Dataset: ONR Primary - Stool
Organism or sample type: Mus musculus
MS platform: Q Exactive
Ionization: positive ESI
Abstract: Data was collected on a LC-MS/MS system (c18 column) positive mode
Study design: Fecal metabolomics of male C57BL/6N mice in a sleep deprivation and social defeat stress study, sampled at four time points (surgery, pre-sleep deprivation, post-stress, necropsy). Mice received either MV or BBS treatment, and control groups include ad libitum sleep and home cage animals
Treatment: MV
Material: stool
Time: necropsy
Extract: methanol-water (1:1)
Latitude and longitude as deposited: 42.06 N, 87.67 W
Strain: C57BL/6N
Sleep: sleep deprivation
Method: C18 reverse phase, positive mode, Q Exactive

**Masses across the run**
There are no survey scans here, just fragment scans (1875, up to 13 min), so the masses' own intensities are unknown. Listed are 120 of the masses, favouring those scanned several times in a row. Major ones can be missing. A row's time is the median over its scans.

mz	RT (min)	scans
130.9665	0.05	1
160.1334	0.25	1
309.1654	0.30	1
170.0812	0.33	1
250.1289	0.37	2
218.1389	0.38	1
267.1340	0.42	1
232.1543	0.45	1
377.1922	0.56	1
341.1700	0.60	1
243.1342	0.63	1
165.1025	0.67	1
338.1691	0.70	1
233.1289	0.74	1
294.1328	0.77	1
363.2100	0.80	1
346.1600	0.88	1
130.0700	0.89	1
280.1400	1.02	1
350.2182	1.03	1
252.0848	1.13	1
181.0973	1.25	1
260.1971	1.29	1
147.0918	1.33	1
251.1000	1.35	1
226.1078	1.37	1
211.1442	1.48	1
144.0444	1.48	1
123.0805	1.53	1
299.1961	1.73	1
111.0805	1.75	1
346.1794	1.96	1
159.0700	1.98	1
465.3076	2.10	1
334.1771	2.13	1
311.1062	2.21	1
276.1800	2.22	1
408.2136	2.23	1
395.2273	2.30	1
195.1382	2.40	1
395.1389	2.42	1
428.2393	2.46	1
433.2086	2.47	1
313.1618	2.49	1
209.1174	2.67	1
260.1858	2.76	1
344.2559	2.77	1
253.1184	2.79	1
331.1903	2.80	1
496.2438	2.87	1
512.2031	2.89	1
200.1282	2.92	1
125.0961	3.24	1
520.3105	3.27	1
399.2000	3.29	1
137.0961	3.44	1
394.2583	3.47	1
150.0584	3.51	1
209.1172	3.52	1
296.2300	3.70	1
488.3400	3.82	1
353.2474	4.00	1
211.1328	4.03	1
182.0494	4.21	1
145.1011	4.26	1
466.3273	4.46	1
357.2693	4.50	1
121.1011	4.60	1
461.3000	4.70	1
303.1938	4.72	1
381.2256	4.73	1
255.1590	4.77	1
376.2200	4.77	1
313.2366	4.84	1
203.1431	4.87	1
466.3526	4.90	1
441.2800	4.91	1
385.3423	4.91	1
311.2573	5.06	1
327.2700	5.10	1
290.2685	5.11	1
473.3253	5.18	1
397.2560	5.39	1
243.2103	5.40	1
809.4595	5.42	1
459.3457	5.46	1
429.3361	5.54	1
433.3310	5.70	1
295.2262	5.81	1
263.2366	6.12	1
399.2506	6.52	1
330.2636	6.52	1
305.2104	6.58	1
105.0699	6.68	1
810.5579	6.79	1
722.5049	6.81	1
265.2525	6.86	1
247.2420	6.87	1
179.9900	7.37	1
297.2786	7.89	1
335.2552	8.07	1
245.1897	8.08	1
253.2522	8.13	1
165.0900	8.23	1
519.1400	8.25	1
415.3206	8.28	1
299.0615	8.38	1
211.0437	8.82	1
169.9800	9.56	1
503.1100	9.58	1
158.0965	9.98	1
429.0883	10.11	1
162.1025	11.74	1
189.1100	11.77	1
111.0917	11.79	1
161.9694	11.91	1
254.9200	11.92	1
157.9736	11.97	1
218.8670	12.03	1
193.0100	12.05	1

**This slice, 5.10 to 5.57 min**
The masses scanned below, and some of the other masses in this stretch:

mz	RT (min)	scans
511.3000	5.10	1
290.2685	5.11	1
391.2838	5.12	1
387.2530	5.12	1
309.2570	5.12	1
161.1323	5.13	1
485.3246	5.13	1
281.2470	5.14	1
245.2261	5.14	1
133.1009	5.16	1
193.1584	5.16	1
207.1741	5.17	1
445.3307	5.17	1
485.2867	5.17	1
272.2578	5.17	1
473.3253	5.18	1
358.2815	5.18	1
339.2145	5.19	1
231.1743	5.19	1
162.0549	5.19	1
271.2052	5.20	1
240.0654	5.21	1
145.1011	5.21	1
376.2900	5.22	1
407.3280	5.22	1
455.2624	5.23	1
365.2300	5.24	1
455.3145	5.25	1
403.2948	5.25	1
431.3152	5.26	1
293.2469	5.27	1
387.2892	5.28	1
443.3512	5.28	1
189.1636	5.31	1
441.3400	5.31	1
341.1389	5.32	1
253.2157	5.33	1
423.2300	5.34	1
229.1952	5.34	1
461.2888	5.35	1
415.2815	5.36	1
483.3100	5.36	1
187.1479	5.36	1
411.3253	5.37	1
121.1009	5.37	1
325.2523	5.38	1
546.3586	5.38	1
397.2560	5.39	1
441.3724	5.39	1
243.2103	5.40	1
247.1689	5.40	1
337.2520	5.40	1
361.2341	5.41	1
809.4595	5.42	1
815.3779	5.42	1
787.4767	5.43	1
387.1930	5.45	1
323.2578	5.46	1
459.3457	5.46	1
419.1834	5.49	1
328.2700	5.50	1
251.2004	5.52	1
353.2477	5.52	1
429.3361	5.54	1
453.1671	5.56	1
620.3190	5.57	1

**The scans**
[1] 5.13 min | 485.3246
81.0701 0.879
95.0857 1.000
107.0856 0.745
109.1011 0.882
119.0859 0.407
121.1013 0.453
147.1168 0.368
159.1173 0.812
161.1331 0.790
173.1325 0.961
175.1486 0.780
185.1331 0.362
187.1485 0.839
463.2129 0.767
Ion formula probably C30H45O5+.
Peak formulas, by exact mass: 187.1485: C14H19+; 185.1331: C14H17+; 175.1486: C13H19+; 173.1325: C13H17+; 161.1331: C12H17+; 159.1173: C12H15+; 147.1168: C11H15+; 121.1013: C9H13+; 119.0859: C9H11+; 109.1011: C8H13+; 107.0856: C8H11+; 95.0857: C7H11+; 81.0701: C6H9+

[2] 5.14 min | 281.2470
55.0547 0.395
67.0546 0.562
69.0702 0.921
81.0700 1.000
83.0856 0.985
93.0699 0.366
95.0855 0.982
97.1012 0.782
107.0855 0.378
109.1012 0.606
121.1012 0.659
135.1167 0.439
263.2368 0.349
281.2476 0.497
Ion formula C18H33O2+; adduct and structure open.
Peak formulas, by exact mass: 281.2476: precursor; 263.2368: C18H31O+ loss of H2O; 135.1167: C10H15+; 121.1012: C9H13+; 109.1012: C8H13+; 107.0855: C8H11+; 97.1012: C7H13+; 95.0855: C7H11+; 93.0699: C7H9+; 83.0856: C6H11+; 81.0700: C6H9+; 69.0702: C5H9+; 67.0546: C5H7+; 55.0547: C4H7+

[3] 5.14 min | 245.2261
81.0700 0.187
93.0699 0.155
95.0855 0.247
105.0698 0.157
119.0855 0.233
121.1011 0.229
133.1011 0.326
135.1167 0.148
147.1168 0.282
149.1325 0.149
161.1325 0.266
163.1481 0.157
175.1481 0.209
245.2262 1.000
Ion formula C18H29+; adduct and structure open.
Peak formulas, by exact mass: 245.2262: precursor; 175.1481: C13H19+ loss of C5H10; 163.1481: C12H19+ loss of C6H10; 161.1325: C12H17+ loss of C6H12; 149.1325: C11H17+ loss of C7H12; 147.1168: C11H15+ loss of C7H14; 135.1167: C10H15+; 133.1011: C10H13+; 121.1011: C9H13+; 119.0855: C9H11+; 105.0698: C8H9+; 95.0855: C7H11+; 93.0699: C7H9+; 81.0700: C6H9+

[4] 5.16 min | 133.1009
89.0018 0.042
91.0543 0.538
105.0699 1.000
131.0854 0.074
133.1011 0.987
Ion formula C10H13+; adduct and structure open.
Peak formulas, by exact mass: 133.1011: precursor; 105.0699: C8H9+ loss of C2H4; 91.0543: C7H7+ loss of C3H6

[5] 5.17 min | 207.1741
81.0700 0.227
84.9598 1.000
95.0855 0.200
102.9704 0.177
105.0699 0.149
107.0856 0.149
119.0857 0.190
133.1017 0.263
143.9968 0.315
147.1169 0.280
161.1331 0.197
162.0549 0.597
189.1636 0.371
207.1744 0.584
Ion formula C14H23O+; adduct and structure open.
Peak formulas, by exact mass: 207.1744: precursor; 189.1636: C14H21+ loss of H2O; 161.1331: C12H17+ loss of C2H6O; 147.1169: C11H15+ loss of C3H8O; 133.1017: C10H13+ loss of C4H10O; 119.0857: C9H11+ loss of C5H12O; 107.0856: C8H11+; 105.0699: C8H9+; 95.0855: C7H11+; 81.0700: C6H9+

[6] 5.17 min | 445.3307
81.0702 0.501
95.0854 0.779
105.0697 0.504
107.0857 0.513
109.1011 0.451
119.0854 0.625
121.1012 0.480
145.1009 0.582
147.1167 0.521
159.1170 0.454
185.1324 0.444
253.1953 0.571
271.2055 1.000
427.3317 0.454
Ion formula C28H45O4+; adduct and structure open.
Peak formulas, by exact mass: 271.2055: C19H27O+; 253.1953: C19H25+; 185.1324: C14H17+; 159.1170: C12H15+; 147.1167: C11H15+; 145.1009: C11H13+; 121.1012: C9H13+; 119.0854: C9H11+; 109.1011: C8H13+; 107.0857: C8H11+; 105.0697: C8H9+; 95.0854: C7H11+; 81.0702: C6H9+

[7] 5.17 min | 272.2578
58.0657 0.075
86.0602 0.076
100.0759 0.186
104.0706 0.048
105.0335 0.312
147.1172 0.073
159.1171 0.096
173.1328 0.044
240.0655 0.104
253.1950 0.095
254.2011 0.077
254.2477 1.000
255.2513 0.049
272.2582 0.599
Likely formula C16H33NO2 ([M+H]+, ion C16H34NO2+).
Peak formulas, by exact mass: 272.2582: precursor; 254.2477: C16H32NO+ loss of H2O; 147.1172: C11H15+; 104.0706: C4H10NO2+; 100.0759: C5H10NO+; 86.0602: C4H8NO+; 58.0657: C3H8N+

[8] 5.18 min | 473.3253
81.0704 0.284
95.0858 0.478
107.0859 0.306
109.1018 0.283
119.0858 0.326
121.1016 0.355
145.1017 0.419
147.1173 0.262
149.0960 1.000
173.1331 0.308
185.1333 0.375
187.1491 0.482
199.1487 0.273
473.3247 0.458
Likely formula C29H44O5 ([M+H]+, ion C29H45O5+).
Peak formulas, by exact mass: 473.3247: precursor; 199.1487: C15H19+; 187.1491: C14H19+; 185.1333: C14H17+; 173.1331: C13H17+; 149.0960: C10H13O+; 147.1173: C11H15+; 145.1017: C11H13+; 121.1016: C9H13+; 119.0858: C9H11+; 109.1018: C8H13+; 107.0859: C8H11+; 95.0858: C7H11+; 81.0704: C6H9+

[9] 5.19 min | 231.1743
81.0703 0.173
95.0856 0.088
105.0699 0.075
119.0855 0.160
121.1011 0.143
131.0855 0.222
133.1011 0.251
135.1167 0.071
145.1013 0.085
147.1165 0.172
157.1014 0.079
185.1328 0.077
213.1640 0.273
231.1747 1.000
Ion formula C16H23O+; adduct and structure open.
Peak formulas, by exact mass: 231.1747: precursor; 213.1640: C16H21+ loss of H2O; 185.1328: C14H17+ loss of C2H6O; 157.1014: C12H13+ loss of C4H10O; 147.1165: C11H15+ loss of C5H8O; 145.1013: C11H13+ loss of C5H10O; 135.1167: C10H15+ loss of C6H8O; 133.1011: C10H13+ loss of C6H10O; 131.0855: C10H11+; 121.1011: C9H13+; 119.0855: C9H11+; 105.0699: C8H9+; 95.0856: C7H11+; 81.0703: C6H9+

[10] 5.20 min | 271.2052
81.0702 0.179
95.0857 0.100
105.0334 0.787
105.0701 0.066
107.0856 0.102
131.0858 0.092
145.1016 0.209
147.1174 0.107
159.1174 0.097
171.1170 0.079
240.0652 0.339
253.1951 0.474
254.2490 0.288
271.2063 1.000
Ion formula C19H27O+; adduct and structure open.
Ranked candidates for C19H26O [M+H]+: CC12C=CC=C1C1CC=C3CC(O)CCC3(C)C1CC2 (8%); CC12CCC(O)CC1=CCC1C2CCC23CC2=CCC13 (6%); none of these (86%)
Peak formulas, by exact mass: 271.2063: precursor; 253.1951: C19H25+ loss of H2O; 171.1170: C13H15+; 159.1174: C12H15+; 147.1174: C11H15+; 145.1016: C11H13+; 131.0858: C10H11+; 107.0856: C8H11+; 105.0701: C8H9+; 105.0334: C7H5O+; 95.0857: C7H11+; 81.0702: C6H9+

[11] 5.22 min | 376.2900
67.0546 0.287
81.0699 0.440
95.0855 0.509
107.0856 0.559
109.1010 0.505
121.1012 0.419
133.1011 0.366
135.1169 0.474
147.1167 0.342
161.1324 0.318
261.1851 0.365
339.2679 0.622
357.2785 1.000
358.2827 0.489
By mass alone: 161.1324 C12H17+, 147.1167 C11H15+, 135.1169 C10H15+, 133.1011 C10H13+, 121.1012 C9H13+, 109.1010 C8H13+, 107.0856 C8H11+, 95.0855 C7H11+, 81.0699 C6H9+, 67.0546 C5H7+. Formula: undetermined. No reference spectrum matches.

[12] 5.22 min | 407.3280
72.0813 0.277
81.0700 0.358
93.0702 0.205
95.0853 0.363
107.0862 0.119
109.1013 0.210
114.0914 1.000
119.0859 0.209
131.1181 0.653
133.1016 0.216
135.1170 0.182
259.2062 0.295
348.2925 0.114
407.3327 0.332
Ion formula C24H43N2O3+; adduct and structure open.
Peak formulas, by exact mass: 259.2062: C18H27O+; 135.1170: C10H15+; 133.1016: C10H13+; 131.1181: C6H15N2O+; 119.0859: C9H11+; 114.0914: C6H12NO+; 109.1013: C8H13+; 107.0862: C8H11+; 95.0853: C7H11+; 93.0702: C7H9+; 81.0700: C6H9+; 72.0813: C4H10N+

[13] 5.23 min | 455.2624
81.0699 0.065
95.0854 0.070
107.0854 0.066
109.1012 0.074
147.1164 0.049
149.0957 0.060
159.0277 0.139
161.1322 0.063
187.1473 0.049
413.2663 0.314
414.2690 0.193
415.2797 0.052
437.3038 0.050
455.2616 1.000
By mass alone: 161.1322 C12H17+, 147.1164 C11H15+, 109.1012 C8H13+, 107.0854 C8H11+, 95.0854 C7H11+, 81.0699 C6H9+. Formula: undetermined. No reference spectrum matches.

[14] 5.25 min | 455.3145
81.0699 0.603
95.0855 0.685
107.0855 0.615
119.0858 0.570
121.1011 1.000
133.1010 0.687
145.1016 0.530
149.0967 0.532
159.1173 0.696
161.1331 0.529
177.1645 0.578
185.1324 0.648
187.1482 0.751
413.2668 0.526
Comes out with scan 8, and the two masses fit one molecule, C29H44O5, as [M+H]+ there and [M+H-H2O]+ here. That would make the ion C29H43O4+.
Peak formulas, by exact mass: 187.1482: C14H19+; 185.1324: C14H17+; 177.1645: C13H21+; 161.1331: C12H17+; 159.1173: C12H15+; 145.1016: C11H13+; 133.1010: C10H13+; 121.1011: C9H13+; 119.0858: C9H11+; 107.0855: C8H11+; 95.0855: C7H11+; 81.0699: C6H9+

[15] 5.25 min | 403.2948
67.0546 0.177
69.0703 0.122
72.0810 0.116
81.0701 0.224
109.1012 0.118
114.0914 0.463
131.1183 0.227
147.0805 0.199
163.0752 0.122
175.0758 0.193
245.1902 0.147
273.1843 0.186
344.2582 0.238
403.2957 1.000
Formula candidates: C24H39N2O3+ 0.78. If right, neutral C24H38N2O3, [M+H]+. If C24H39N2O3+: fragments: 344.2582 C22H34NO2+, 273.1843 C18H25O2+, 245.1902 C17H25O+, 175.0758 C11H11O2+, 163.0752 C10H11O2+, 147.0805 C10H11O+, 131.1183 C6H15N2O+, 114.0914 C6H12NO+, 109.1012 C8H13+, 81.0701 C6H9+, 72.0810 C4H10N+, 69.0703 C5H9+, 67.0546 C5H7+. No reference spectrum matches.

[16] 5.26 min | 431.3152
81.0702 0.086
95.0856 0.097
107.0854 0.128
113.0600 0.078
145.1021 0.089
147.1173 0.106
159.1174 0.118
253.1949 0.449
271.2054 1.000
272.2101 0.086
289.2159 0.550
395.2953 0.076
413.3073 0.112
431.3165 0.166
Ion formula C27H43O4+; adduct and structure open.
Peak formulas, by exact mass: 431.3165: precursor; 395.2953: C27H39O2+ loss of 2 H2O; 289.2159: C19H29O2+; 271.2054: C19H27O+; 253.1949: C19H25+; 159.1174: C12H15+; 147.1173: C11H15+; 145.1021: C11H13+; 113.0600: C6H9O2+; 107.0854: C8H11+; 95.0856: C7H11+; 81.0702: C6H9+

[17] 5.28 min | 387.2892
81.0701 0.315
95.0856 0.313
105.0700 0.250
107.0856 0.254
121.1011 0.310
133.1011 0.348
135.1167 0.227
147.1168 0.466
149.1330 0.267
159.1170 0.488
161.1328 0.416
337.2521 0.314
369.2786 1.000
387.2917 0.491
Likely COC(=O)CCC(C)C1CCC2C3C(O)C(O)C4CC(O)CCC4(C)C3CCC12C or a close isomer (C25H42O5, [M+H-2H2O]+).
Ranked candidates: COC(=O)CCC(C)C1CCC2C3C(O)C(O)C4CC(O)CCC4(C)C3CCC12C as [M+H-2H2O]+ (23%); COC(=O)CCC(C)C1CCC2C3C(O)CC4(O)CC(O)CCC4(C)C3CCC12C as [M+H-2H2O]+ (8%); COC(=O)CCC(C)C1CCC2C3CC(=O)C4CC(O)CCC4(C)C3CCC12C as [M+H-H2O]+ (4%); none of these (65%)
Peak formulas, by exact mass: 387.2917: precursor; 369.2786: C25H37O2+ loss of H2O; 337.2521: C24H33O+; 161.1328: C12H17+; 159.1170: C12H15+; 149.1330: C11H17+; 147.1168: C11H15+; 135.1167: C10H15+; 133.1011: C10H13+; 121.1011: C9H13+; 107.0856: C8H11+; 105.0700: C8H9+; 95.0856: C7H11+; 81.0701: C6H9+

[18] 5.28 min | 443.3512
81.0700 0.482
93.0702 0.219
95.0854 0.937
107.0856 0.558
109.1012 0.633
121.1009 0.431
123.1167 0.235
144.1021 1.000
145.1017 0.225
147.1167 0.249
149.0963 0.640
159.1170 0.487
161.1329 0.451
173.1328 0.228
Ion formula C29H47O3+; adduct and structure open.
Peak formulas, by exact mass: 173.1328: C13H17+; 161.1329: C12H17+; 159.1170: C12H15+; 149.0963: C10H13O+; 147.1167: C11H15+; 145.1017: C11H13+; 123.1167: C9H15+; 121.1009: C9H13+; 109.1012: C8H13+; 107.0856: C8H11+; 95.0854: C7H11+; 93.0702: C7H9+; 81.0700: C6H9+

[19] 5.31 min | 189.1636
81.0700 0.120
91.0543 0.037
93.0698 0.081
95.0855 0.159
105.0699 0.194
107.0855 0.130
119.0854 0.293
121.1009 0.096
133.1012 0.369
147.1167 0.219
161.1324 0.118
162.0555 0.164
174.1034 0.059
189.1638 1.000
Ion formula C14H21+; adduct and structure open.
Ranked candidates for C14H22O [M+H-H2O]+: C=C(C)C1CCC2(C)CCC(O)C=C2C1 (9%); CC1(O)CCC2C=CCC3C(C21)C3(C)C (in silico) (3%); CC1=CC2(C=CC(C)O2)C(C(C)C)CC1 (3%); none of these (85%)
Peak formulas, by exact mass: 189.1638: precursor; 161.1324: C12H17+ loss of C2H4; 147.1167: C11H15+ loss of C3H6; 133.1012: C10H13+ loss of C4H8; 121.1009: C9H13+ loss of C5H8; 119.0854: C9H11+ loss of C5H10; 107.0855: C8H11+ loss of C6H10; 105.0699: C8H9+ loss of C6H12; 95.0855: C7H11+ loss of C7H10; 93.0698: C7H9+ loss of C7H12; 91.0543: C7H7+ loss of C7H14; 81.0700: C6H9+

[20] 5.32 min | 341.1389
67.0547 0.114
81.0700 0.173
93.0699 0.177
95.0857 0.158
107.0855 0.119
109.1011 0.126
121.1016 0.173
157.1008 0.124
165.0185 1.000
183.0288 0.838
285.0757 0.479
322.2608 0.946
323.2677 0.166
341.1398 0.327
Likely 8-Prenylnaringenin, CC(C)=CCc1c(O)cc(O)c2c1OC(c1ccc(O)cc1)CC2=O or a close isomer (C20H20O5, [M+H]+).
Ranked candidates: 8-Prenylnaringenin, CC(C)=CCc1c(O)cc(O)c2c1OC(c1ccc(O)cc1)CC2=O as [M+H]+ (36%); 6-Prenylnaringenin, CC(C)=CCc1c(O)cc2c(c1O)C(=O)CC(c1ccc(O)cc1)O2 as [M+H]+ (34%); Desmethylxanthohumol, CC(C)=CCc1c(O)cc(O)c(C(=O)C=Cc2ccc(O)cc2)c1O as [M+H]+ (12%); CC(C)(O)CCc1c(O)cc(O)c2c1OC(c1ccc(O)cc1)CC2=O as [M+H-H2O]+ (3%); CC(C)=CCc1c(O)cc2c(c1O)C(=O)CC(c1cccc(O)c1)O2 as [M+H]+ (3%); none of these (12%)
Peak formulas, by exact mass: 341.1398: precursor; 285.0757: C16H13O5+ loss of C4H8; 183.0288: C8H7O5+; 165.0185: C8H5O4+; 157.1008: C12H13+; 121.1016: C9H13+; 109.1011: C8H13+; 107.0855: C8H11+; 95.0857: C7H11+; 93.0699: C7H9+; 81.0700: C6H9+; 67.0547: C5H7+

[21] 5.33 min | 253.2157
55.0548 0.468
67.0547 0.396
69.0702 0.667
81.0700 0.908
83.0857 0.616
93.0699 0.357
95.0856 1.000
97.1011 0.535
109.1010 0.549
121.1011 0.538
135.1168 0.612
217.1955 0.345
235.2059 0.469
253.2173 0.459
Ion formula C16H29O2+; adduct and structure open. Likely class: Fatty Acyls.
Peak formulas, by exact mass: 253.2173: precursor; 235.2059: C16H27O+ loss of H2O; 217.1955: C16H25+ loss of 2 H2O; 135.1168: C10H15+; 121.1011: C9H13+; 109.1010: C8H13+; 97.1011: C7H13+; 95.0856: C7H11+; 93.0699: C7H9+; 83.0857: C6H11+; 81.0700: C6H9+; 69.0702: C5H9+; 67.0547: C5H7+; 55.0548: C4H7+

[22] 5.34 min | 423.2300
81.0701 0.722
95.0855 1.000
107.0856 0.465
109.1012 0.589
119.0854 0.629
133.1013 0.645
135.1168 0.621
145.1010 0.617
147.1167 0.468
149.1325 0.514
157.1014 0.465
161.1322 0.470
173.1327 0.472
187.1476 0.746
Formula candidates: C23H36O5P+ 0.57; C30H31O2+ 0.17. If right, neutral C23H35O5P, [M+H]+. If C23H36O5P+: assigned product ions: 187.1476 C14H19+, 173.1327 C13H17+, 161.1322 C12H17+, 157.1014 C12H13+, 149.1325 C11H17+, 147.1167 C11H15+, 145.1010 C11H13+, 135.1168 C10H15+, 133.1013 C10H13+, 119.0854 C9H11+, 109.1012 C8H13+, 107.0856 C8H11+, 95.0855 C7H11+, 81.0701 C6H9+. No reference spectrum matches.

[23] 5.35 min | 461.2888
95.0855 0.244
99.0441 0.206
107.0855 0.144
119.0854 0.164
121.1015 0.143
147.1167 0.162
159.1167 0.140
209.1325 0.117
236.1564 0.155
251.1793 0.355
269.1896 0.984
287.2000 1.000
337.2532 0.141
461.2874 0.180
Likely formula C27H40O6 ([M+H]+, ion C27H41O6+). Likely class: Steroids and steroid derivatives.
Peak formulas, by exact mass: 461.2874: precursor; 337.2532: C24H33O+; 287.2000: C19H27O2+; 269.1896: C19H25O+; 251.1793: C19H23+; 236.1564: C18H20+•; 209.1325: C16H17+; 159.1167: C12H15+; 147.1167: C11H15+; 121.1015: C9H13+; 119.0854: C9H11+; 107.0855: C8H11+; 99.0441: C5H7O2+; 95.0855: C7H11+

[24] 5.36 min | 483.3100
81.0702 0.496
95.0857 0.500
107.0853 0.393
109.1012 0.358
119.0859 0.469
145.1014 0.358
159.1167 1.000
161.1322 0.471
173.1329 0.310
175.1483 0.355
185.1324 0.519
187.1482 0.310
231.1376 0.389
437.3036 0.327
Ion formula C30H43O5+; adduct and structure open.
Peak formulas, by exact mass: 437.3036: C29H41O3+ loss of CH2O2; 231.1376: C15H19O2+; 187.1482: C14H19+; 185.1324: C14H17+; 175.1483: C13H19+; 173.1329: C13H17+; 161.1322: C12H17+; 159.1167: C12H15+; 145.1014: C11H13+; 119.0859: C9H11+; 109.1012: C8H13+; 107.0853: C8H11+; 95.0857: C7H11+; 81.0702: C6H9+

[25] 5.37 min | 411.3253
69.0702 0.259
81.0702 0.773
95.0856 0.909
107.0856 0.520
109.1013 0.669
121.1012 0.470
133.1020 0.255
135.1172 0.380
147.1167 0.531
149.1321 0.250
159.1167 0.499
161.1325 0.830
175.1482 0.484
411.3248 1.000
By mass alone: 161.1325 C12H17+, 159.1167 C12H15+, 149.1321 C11H17+, 147.1167 C11H15+, 135.1172 C10H15+, 121.1012 C9H13+, 109.1013 C8H13+, 107.0856 C8H11+, 95.0856 C7H11+, 81.0702 C6H9+, 69.0702 C5H9+. Formula: undetermined. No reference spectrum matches.

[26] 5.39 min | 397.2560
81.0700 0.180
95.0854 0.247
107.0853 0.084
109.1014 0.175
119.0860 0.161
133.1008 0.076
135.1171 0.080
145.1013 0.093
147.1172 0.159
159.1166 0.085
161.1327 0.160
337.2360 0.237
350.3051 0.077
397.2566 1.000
Mass differences fit C2H4O2 to 337.2360. By mass alone: 161.1327 C12H17+, 159.1166 C12H15+, 147.1172 C11H15+, 145.1013 C11H13+, 135.1171 C10H15+, 133.1008 C10H13+, 119.0860 C9H11+, 109.1014 C8H13+, 107.0853 C8H11+, 95.0854 C7H11+, 81.0700 C6H9+. Formula candidates: C20H38NaO6+ 0.10. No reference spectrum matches.

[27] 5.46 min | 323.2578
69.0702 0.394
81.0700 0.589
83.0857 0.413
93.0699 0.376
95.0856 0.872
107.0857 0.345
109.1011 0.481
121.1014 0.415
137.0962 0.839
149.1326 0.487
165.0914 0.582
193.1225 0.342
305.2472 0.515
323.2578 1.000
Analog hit: FA 20:4 | [M+H]+ | delta +18.0106 | +H2O. Ion formula C20H35O3+. Suggests water added: a hydrated form, or a less dehydrated ion of the same compound. The scaffold is a hypothesis.
Peak formulas, by exact mass: 323.2578: precursor; 305.2472: C20H33O2+ loss of H2O; 193.1225: C12H17O2+; 165.0914: C10H13O2+; 149.1326: C11H17+; 137.0962: C9H13O+; 121.1014: C9H13+; 109.1011: C8H13+; 107.0857: C8H11+; 95.0856: C7H11+; 93.0699: C7H9+; 83.0857: C6H11+; 81.0700: C6H9+; 69.0702: C5H9+

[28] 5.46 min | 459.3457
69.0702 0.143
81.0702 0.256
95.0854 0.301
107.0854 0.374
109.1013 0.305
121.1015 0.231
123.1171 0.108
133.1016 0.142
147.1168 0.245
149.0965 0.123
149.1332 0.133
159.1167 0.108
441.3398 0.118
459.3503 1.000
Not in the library, but it fragments like Enoxolone (CC1(C(=O)O)CCC2(C)CCC3(C)C(=C2C1)CC(=O)C1C2(C)CCC(O)C(C)(C)C2CCC13C) offset by -12.0000 = -C. Formula C29H46O4, [M+H]+. Treat the relationship as a lead only.
Peak formulas, by exact mass: 459.3503: precursor; 159.1167: C12H15+; 149.1332: C11H17+; 149.0965: C10H13O+; 147.1168: C11H15+; 133.1016: C10H13+; 123.1171: C9H15+; 121.1015: C9H13+; 109.1013: C8H13+; 107.0854: C8H11+; 95.0854: C7H11+; 81.0702: C6H9+; 69.0702: C5H9+

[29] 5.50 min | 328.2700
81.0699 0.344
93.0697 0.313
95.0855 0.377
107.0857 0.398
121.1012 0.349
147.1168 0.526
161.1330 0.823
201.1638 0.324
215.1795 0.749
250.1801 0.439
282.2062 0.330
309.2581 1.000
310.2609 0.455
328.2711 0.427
By mass alone: 121.1012 C9H13+, 107.0857 C8H11+, 95.0855 C7H11+, 93.0697 C7H9+, 81.0699 C6H9+. Formula: undetermined. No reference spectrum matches.

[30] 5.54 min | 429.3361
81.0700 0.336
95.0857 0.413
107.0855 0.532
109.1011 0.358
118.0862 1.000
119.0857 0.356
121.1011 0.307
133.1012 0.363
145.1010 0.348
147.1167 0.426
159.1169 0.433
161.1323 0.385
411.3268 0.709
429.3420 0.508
Mass differences fit H2O to 411.3268. By mass alone: 161.1323 C12H17+, 159.1169 C12H15+, 147.1167 C11H15+, 145.1010 C11H13+, 133.1012 C10H13+, 121.1011 C9H13+, 119.0857 C9H11+, 118.0862 C5H12NO2+, 109.1011 C8H13+, 107.0855 C8H11+, 95.0857 C7H11+, 81.0700 C6H9+. Formula: undetermined. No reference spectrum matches.

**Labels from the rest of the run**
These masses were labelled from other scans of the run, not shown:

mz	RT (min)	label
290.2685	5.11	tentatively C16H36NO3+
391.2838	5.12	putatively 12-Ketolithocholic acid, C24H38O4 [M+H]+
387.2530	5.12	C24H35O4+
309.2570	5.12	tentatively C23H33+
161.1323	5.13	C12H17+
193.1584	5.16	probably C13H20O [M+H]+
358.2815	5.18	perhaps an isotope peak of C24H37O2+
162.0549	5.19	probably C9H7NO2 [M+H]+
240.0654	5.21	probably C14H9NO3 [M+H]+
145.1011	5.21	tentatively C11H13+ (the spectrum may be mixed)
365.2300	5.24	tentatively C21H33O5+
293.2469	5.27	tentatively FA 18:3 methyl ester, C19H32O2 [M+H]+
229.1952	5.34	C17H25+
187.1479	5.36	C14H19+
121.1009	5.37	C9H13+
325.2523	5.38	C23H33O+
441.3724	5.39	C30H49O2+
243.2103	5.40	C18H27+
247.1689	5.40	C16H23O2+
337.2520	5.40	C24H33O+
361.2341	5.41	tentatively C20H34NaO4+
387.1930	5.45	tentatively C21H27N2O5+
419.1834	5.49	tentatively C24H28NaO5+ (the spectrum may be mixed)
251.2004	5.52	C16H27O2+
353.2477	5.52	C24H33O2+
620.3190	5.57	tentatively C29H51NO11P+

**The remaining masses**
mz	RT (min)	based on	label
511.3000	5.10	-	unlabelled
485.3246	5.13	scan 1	tentatively C30H45O5+
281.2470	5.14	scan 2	C18H33O2+
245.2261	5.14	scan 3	C18H29+
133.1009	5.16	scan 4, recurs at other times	C10H13+ (perhaps background, or a peak's tail)
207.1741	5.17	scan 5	C14H23O+
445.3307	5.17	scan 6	C28H45O4+
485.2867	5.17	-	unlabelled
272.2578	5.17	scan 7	probably C16H33NO2 [M+H]+
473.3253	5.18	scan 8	probably C29H44O5 [M+H]+
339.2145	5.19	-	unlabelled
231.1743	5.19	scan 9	C16H23O+
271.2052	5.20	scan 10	C19H27O+
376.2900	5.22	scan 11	unlabelled
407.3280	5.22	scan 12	C24H43N2O3+
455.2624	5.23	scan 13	unlabelled
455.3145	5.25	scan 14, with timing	probably [M+H-H2O]+ of the molecule that gives 473.3253 (C29H44O5)
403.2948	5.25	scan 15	unlabelled
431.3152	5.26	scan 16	C27H43O4+
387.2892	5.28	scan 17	likely COC(=O)CCC(C)C1CCC2C3C(O)C(O)C4CC(O)CCC4(C)C3CCC12C or an isomer, C25H42O5 [M+H-2H2O]+
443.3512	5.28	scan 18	C29H47O3+
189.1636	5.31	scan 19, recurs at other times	C14H21+ (perhaps background, or a peak's tail)
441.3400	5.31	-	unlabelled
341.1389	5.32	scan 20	likely 8-Prenylnaringenin or an isomer, C20H20O5 [M+H]+
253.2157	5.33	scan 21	C16H29O2+
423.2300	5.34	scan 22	unlabelled
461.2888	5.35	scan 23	probably C27H40O6 [M+H]+
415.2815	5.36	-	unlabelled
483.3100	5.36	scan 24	C30H43O5+
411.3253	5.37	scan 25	unlabelled
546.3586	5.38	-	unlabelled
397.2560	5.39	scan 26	unlabelled
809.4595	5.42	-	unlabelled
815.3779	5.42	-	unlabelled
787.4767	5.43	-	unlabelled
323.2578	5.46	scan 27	C20H35O3+
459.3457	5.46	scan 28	probably C29H46O4 [M+H]+, in a PEG-type series, so probably a contaminant
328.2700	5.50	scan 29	unlabelled
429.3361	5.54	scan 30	unlabelled
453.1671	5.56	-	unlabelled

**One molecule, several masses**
- At 5.18 min, 2 masses probably come from one molecule, C29H44O5: 473.3253 [M+H]+ and 455.3145 [M+H-H2O]+.